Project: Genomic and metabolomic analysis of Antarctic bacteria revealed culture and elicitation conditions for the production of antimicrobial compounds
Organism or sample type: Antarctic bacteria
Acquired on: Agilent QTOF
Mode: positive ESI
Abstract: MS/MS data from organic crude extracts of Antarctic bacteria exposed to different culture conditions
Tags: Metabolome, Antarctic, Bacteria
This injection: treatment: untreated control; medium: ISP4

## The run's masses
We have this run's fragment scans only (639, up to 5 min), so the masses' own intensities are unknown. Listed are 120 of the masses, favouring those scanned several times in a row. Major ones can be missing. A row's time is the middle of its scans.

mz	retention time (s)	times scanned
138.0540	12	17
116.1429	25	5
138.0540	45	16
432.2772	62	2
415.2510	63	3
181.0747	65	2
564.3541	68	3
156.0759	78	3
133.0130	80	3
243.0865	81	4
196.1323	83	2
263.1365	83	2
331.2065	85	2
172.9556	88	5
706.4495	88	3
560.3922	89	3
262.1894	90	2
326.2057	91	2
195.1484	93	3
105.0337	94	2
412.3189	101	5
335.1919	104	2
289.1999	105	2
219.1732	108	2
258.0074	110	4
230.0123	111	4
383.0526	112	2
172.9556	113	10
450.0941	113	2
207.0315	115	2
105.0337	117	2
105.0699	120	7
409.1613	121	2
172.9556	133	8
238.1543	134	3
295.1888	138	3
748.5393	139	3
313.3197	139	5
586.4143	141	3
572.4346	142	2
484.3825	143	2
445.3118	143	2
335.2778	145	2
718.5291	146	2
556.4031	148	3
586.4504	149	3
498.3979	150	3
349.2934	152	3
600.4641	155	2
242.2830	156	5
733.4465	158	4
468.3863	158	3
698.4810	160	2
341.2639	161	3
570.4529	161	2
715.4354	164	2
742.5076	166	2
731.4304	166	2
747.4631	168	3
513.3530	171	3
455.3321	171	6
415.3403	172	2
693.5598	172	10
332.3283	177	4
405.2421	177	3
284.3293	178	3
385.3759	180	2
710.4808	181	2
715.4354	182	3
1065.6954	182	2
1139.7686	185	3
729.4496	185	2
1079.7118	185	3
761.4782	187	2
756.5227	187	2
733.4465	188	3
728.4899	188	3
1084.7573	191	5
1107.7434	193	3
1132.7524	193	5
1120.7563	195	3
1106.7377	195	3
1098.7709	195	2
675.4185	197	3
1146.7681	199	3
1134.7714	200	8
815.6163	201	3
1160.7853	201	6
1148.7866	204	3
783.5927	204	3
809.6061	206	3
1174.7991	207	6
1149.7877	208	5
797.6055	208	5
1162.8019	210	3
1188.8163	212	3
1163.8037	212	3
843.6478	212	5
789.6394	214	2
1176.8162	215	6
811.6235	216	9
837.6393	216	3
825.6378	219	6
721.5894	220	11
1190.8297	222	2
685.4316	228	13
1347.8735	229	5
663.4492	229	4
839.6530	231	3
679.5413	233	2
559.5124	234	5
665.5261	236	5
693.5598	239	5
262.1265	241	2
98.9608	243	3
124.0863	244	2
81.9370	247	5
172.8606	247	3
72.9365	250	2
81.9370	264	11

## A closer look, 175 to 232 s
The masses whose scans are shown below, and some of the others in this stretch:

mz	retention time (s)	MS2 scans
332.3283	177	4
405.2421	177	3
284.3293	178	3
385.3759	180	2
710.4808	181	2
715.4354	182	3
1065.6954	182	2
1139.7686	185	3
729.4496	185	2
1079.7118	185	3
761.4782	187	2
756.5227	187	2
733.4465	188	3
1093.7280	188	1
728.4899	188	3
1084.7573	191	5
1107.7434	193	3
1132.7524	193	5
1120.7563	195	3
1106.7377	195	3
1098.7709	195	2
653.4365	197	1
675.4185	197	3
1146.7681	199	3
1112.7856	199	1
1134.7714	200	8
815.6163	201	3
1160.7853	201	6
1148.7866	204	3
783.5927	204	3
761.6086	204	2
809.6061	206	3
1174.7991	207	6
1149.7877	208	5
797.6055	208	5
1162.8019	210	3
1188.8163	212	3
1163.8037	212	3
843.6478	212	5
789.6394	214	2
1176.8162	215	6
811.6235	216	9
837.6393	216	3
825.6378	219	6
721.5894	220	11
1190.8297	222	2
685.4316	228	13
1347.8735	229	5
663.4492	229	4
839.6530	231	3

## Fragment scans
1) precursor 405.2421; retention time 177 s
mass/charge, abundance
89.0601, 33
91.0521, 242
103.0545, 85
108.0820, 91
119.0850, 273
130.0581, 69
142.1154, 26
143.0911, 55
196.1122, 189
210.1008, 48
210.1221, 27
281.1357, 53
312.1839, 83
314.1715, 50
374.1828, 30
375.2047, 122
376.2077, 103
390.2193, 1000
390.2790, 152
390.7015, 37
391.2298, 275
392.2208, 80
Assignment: By mass alone: 143.0911 C5H11N4O+, 108.0820 C7H10N+, 103.0545 C8H7+.

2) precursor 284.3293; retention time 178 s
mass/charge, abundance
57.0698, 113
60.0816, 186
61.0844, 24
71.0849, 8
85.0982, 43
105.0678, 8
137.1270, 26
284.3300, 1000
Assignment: Ion formula probably C19H42N+.
Assigned peaks: m/z 284.3300 precursor | m/z 71.0849 C5H11+ | m/z 60.0816 C3H10N+ | m/z 57.0698 C4H9+

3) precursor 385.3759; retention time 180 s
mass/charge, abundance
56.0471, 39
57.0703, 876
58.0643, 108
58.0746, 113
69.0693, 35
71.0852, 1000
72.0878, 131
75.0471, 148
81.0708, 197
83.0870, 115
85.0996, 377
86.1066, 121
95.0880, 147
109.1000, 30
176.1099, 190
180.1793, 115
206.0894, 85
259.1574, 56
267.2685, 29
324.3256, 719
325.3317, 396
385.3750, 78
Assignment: Ion formula probably C23H49N2O2+. This scan alone may not settle the call.
Assigned peaks: m/z 385.3750 precursor | m/z 324.3256 C21H42NO+ (C2H7NO lost) | m/z 85.0996 C6H13+ | m/z 81.0708 C6H9+ | m/z 71.0852 C5H11+ | m/z 58.0643 C3H8N+ | m/z 57.0703 C4H9+
Candidates for C23H48N2O2 [M+H]+, with the chance of each: N,N-dimethyl-3-(octadecanoylamino)propan-1-amine oxide, CCCCCCCCCCCCCCCCCC(=O)NCCC[N+](C)(C)[O-], p=5% | CC(C)CCCCCCCCCCCCCCC(=O)NCCC[N+](C)(C)[O-], p=4% | N-[3-(2-hydroxyethylamino)propyl]octadecanamide, CCCCCCCCCCCCCCCCCC(=O)NCCCNCCO, p=4% | N-[2-(2-hydroxyethylamino)ethyl]nonadecanamide, CCCCCCCCCCCCCCCCCCC(=O)NCCNCCO, p=3% | not listed, p=84%

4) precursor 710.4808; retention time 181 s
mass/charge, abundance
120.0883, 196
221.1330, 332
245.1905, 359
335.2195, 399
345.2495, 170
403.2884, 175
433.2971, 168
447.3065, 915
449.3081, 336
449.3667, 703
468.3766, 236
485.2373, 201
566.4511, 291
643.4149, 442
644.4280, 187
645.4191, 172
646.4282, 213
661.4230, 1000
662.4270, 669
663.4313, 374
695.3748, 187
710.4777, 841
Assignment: Formula candidates: C39H68NO10+, score 0.15.

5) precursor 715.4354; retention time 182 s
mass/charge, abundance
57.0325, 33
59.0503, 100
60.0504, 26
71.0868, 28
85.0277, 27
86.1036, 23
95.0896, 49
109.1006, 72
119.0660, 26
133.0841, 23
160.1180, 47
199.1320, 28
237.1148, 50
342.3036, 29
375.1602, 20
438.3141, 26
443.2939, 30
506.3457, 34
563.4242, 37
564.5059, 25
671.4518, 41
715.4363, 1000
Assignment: By mass alone: 71.0868 C5H11+, 59.0503 C3H7O+, 57.0325 C3H5O+.

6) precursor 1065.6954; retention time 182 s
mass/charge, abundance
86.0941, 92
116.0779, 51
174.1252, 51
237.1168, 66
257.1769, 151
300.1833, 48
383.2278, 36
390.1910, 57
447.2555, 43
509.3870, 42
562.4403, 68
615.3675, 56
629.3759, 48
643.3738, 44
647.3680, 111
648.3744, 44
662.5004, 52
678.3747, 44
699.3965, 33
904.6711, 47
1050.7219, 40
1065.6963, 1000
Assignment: Unassigned.

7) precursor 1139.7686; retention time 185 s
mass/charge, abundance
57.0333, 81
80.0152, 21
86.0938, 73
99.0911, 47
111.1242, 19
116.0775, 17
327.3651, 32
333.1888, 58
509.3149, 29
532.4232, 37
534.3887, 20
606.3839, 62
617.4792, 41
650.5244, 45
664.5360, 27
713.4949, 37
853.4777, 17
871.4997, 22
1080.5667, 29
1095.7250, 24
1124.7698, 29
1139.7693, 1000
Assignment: By mass alone: 99.0911 C5H11N2+, 57.0333 C3H5O+.

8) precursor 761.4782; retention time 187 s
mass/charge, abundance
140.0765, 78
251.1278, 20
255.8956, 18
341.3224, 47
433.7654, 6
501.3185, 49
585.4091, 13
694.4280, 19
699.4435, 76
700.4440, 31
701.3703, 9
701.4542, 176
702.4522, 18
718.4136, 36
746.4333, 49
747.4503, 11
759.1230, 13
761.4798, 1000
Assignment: Tentatively COCC1(O)OC(C2CC(C)C(C3(C)CCC(C4(C)CC(C)C5(OC(CC6CCC(C)C(C(C)C(=O)O)O6)CC(OC)C5C)O4)O3)O2)C(C)CC1C or a related isomer (C41H70O11, [M+Na]+). Another ion of the same compound would help confirm this.
Assigned peaks: m/z 761.4798 precursor | m/z 701.4542 C39H66NaO9+ (C2H4O2 lost) | m/z 341.3224 C25H41+ | m/z 251.1278 C14H19O4+

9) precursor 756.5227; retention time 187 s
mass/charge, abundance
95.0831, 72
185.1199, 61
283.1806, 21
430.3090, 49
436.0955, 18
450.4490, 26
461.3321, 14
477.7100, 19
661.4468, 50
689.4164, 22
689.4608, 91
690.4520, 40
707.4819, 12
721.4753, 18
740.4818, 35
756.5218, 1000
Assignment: Comes out with scan 8, and the two masses fit one molecule, C41H70O11, as [M+Na]+ there and [M+NH4]+ here. Without that clue: Ion formula probably C41H75NO9P+. This scan alone may not settle the call.
Assigned peaks: m/z 756.5218 precursor | m/z 740.4818 C40H71NO9P+ (CH4 lost) | m/z 721.4753 C41H70O8P+ (H2O + NH3 lost) | m/z 690.4520 C39H65NO7P+ | m/z 661.4468 C35H66O9P+ (C6H9N lost) | m/z 430.3090 C23H45NO4P+

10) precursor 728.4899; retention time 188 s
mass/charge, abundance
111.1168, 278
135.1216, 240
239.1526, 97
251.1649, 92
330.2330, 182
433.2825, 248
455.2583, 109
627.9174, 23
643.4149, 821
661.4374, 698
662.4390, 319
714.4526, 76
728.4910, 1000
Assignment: By mass alone: 111.1168 C8H15+. Formula candidates: C39H70NO11+, score 0.23.

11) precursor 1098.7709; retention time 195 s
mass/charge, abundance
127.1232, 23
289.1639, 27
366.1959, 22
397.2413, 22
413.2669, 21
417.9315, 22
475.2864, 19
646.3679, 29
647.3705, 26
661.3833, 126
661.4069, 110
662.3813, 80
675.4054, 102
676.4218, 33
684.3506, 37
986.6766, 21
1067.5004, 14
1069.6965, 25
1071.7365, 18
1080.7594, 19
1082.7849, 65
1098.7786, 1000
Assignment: Mass differences fit H2O to 1080.7594. By mass alone: 127.1232 C7H15N2+.

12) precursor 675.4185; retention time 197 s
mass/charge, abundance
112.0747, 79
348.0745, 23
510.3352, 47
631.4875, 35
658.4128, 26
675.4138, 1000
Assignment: Ion formula probably C40H60NaO7+. This scan alone may not settle the call.

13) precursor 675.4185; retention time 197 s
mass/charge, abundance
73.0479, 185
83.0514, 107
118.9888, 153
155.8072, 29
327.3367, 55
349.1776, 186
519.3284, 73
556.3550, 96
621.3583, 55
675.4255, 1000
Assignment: Ion formula probably C40H60NaO7+. This scan alone may not settle the call.

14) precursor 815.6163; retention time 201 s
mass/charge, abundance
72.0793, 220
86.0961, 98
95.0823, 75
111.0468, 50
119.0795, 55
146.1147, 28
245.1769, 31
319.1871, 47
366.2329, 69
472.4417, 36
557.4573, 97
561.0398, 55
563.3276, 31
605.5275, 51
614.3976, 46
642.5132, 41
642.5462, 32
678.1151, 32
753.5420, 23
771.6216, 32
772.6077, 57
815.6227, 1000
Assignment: Mass differences fit HNCO to 772.6077, CO2 to 771.6216. By mass alone: 119.0795 C4H11N2O2+, 86.0961 C5H12N+, 72.0793 C4H10N+. Often a marker: 86.0961 (leucine or isoleucine immonium); isomers are possible.

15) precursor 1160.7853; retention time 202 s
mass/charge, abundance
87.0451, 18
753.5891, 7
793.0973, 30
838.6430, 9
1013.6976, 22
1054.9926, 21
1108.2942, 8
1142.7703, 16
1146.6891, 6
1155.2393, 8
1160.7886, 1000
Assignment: Mass differences fit H2O to 1142.7703. By mass alone: 87.0451 C4H7O2+.

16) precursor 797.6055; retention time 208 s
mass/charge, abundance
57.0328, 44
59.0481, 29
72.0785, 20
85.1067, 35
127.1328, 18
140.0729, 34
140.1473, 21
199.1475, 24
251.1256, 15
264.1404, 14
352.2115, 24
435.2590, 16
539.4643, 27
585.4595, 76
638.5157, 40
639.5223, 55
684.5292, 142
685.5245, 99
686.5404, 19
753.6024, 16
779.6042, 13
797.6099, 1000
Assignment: By mass alone: 59.0481 C3H7O+, 57.0328 C3H5O+.

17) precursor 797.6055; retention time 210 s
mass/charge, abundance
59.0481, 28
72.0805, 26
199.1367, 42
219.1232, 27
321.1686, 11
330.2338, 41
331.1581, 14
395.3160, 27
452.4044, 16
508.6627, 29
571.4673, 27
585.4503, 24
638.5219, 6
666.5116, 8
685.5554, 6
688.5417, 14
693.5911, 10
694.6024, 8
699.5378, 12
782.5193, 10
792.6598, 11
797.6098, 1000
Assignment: By mass alone: 72.0805 C4H10N+, 59.0481 C3H7O+.

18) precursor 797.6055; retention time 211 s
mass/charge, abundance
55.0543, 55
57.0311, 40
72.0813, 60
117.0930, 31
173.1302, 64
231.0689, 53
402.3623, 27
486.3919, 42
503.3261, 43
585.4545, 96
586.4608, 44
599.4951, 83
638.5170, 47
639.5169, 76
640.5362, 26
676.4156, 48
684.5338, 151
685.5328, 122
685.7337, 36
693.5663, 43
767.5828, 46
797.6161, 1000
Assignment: By mass alone: 72.0813 C4H10N+, 55.0543 C4H7+.

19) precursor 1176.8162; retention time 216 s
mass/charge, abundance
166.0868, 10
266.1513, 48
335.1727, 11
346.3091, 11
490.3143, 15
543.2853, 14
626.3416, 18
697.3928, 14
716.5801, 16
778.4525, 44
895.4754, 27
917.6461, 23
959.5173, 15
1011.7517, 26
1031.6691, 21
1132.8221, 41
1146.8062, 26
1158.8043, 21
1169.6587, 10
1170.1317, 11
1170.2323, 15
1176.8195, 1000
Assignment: Mass differences fit H2O to 1158.8043, CH2O to 1146.8062, CO2 to 1132.8221.

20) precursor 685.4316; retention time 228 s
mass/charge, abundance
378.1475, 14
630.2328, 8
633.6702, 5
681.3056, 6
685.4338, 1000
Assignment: Ion formula C42H63NaO4P+; adduct and structure open. Another ion of the same compound would help confirm this.

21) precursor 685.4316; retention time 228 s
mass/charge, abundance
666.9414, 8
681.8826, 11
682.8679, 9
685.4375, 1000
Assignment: Ion formula C42H63NaO4P+; adduct and structure open. Another ion of the same compound would help confirm this.

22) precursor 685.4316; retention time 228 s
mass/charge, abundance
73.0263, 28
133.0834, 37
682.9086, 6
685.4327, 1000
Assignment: Ion formula C42H63NaO4P+; adduct and structure open. Another ion of the same compound would help confirm this.

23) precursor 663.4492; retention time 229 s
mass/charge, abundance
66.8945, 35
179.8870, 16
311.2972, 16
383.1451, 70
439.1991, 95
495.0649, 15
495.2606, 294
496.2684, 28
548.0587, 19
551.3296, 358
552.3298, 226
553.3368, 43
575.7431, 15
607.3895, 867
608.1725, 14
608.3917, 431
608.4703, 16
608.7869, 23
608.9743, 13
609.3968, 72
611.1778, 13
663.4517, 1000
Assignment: Level 2: Tris(2,4-di-tert-butylphenyl)phosphate | C42H63O4P | [M+H]+ | CC(C)(C)c1ccc(OP(=O)(Oc2ccc(C(C)(C)C)cc2C(C)(C)C)Oc2ccc(C(C)(C)C)cc2C(C)(C)C)c(C(C)(C)C)c1. (Organic acids and derivatives > Organic phosphoric acids and derivatives).
Assigned peaks: m/z 663.4517 precursor | m/z 607.3895 C38H56O4P+ (C4H8 lost) | m/z 551.3296 C34H48O4P+ (C8H16 lost) | m/z 439.1991 C26H32O4P+

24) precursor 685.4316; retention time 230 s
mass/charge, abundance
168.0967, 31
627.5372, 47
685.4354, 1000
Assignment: Appears at about the same time as scan 23, and together they fit one molecule, C42H63O4P, as [M+H]+ there and [M+Na]+ here. So this ion is probably C42H63NaO4P+.

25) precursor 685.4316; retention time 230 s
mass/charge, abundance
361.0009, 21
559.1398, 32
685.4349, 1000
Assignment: Elutes with scan 23, and together they fit one molecule, C42H63O4P, as [M+H]+ there and [M+Na]+ here. The ion is then C42H63NaO4P+.

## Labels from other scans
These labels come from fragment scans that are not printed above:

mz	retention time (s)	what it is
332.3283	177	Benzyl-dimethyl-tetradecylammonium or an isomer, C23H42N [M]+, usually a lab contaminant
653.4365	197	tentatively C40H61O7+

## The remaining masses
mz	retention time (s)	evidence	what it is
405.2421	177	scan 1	not assigned
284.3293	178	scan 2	tentatively C19H42N+
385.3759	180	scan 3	tentatively C23H49N2O2+
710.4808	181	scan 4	not assigned
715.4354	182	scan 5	not assigned
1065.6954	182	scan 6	not assigned
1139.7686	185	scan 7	not assigned
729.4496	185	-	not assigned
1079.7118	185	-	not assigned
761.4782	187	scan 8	tentatively COCC1(O)OC(C2CC(C)C(C3(C)CCC(C4(C)CC(C)C5(OC(CC6CCC(C)C(C(C)C(=O)O)O6)CC(OC)C5C)O4)O3)O2)C(C)CC1C or an isomer, C41H70O11 [M+Na]+
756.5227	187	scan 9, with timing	tentatively C41H75NO9P+, though it may just be [M+NH4]+ of the molecule that gives 761.4782 (C41H70O11)
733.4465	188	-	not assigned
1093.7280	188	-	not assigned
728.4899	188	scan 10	not assigned
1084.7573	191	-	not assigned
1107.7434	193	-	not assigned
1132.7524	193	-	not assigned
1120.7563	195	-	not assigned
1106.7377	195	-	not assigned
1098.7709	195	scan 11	not assigned
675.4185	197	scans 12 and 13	tentatively C40H60NaO7+
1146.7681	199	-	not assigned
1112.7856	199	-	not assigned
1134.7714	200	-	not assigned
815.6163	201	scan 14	not assigned
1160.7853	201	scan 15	not assigned
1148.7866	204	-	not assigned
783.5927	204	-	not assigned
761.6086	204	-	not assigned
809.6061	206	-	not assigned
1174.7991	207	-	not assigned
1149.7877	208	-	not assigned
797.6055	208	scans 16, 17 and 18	not assigned
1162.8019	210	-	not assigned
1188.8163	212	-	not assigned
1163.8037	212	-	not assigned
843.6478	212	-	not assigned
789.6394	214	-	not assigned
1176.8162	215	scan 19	not assigned
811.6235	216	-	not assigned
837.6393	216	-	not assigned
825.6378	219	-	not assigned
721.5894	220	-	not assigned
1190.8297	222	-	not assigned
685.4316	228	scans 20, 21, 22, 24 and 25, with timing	probably [M+Na]+ of the molecule that gives 663.4492 (putatively Tris(2,4-di-tert-butylphenyl)phosphate), usually a lab contaminant
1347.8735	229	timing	probably [2M+Na]+ of the molecule that gives 663.4492 (putatively Tris(2,4-di-tert-butylphenyl)phosphate), usually a lab contaminant
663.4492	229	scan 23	putatively Tris(2,4-di-tert-butylphenyl)phosphate, C42H63O4P [M+H]+, usually a lab contaminant
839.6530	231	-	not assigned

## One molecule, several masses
- At 229 s, 3 masses probably come from one molecule, putatively Tris(2,4-di-tert-butylphenyl)phosphate (C42H63O4P), usually a lab contaminant: 663.4492 [M+H]+, 685.4316 [M+Na]+ and 1347.8735 [2M+Na]+.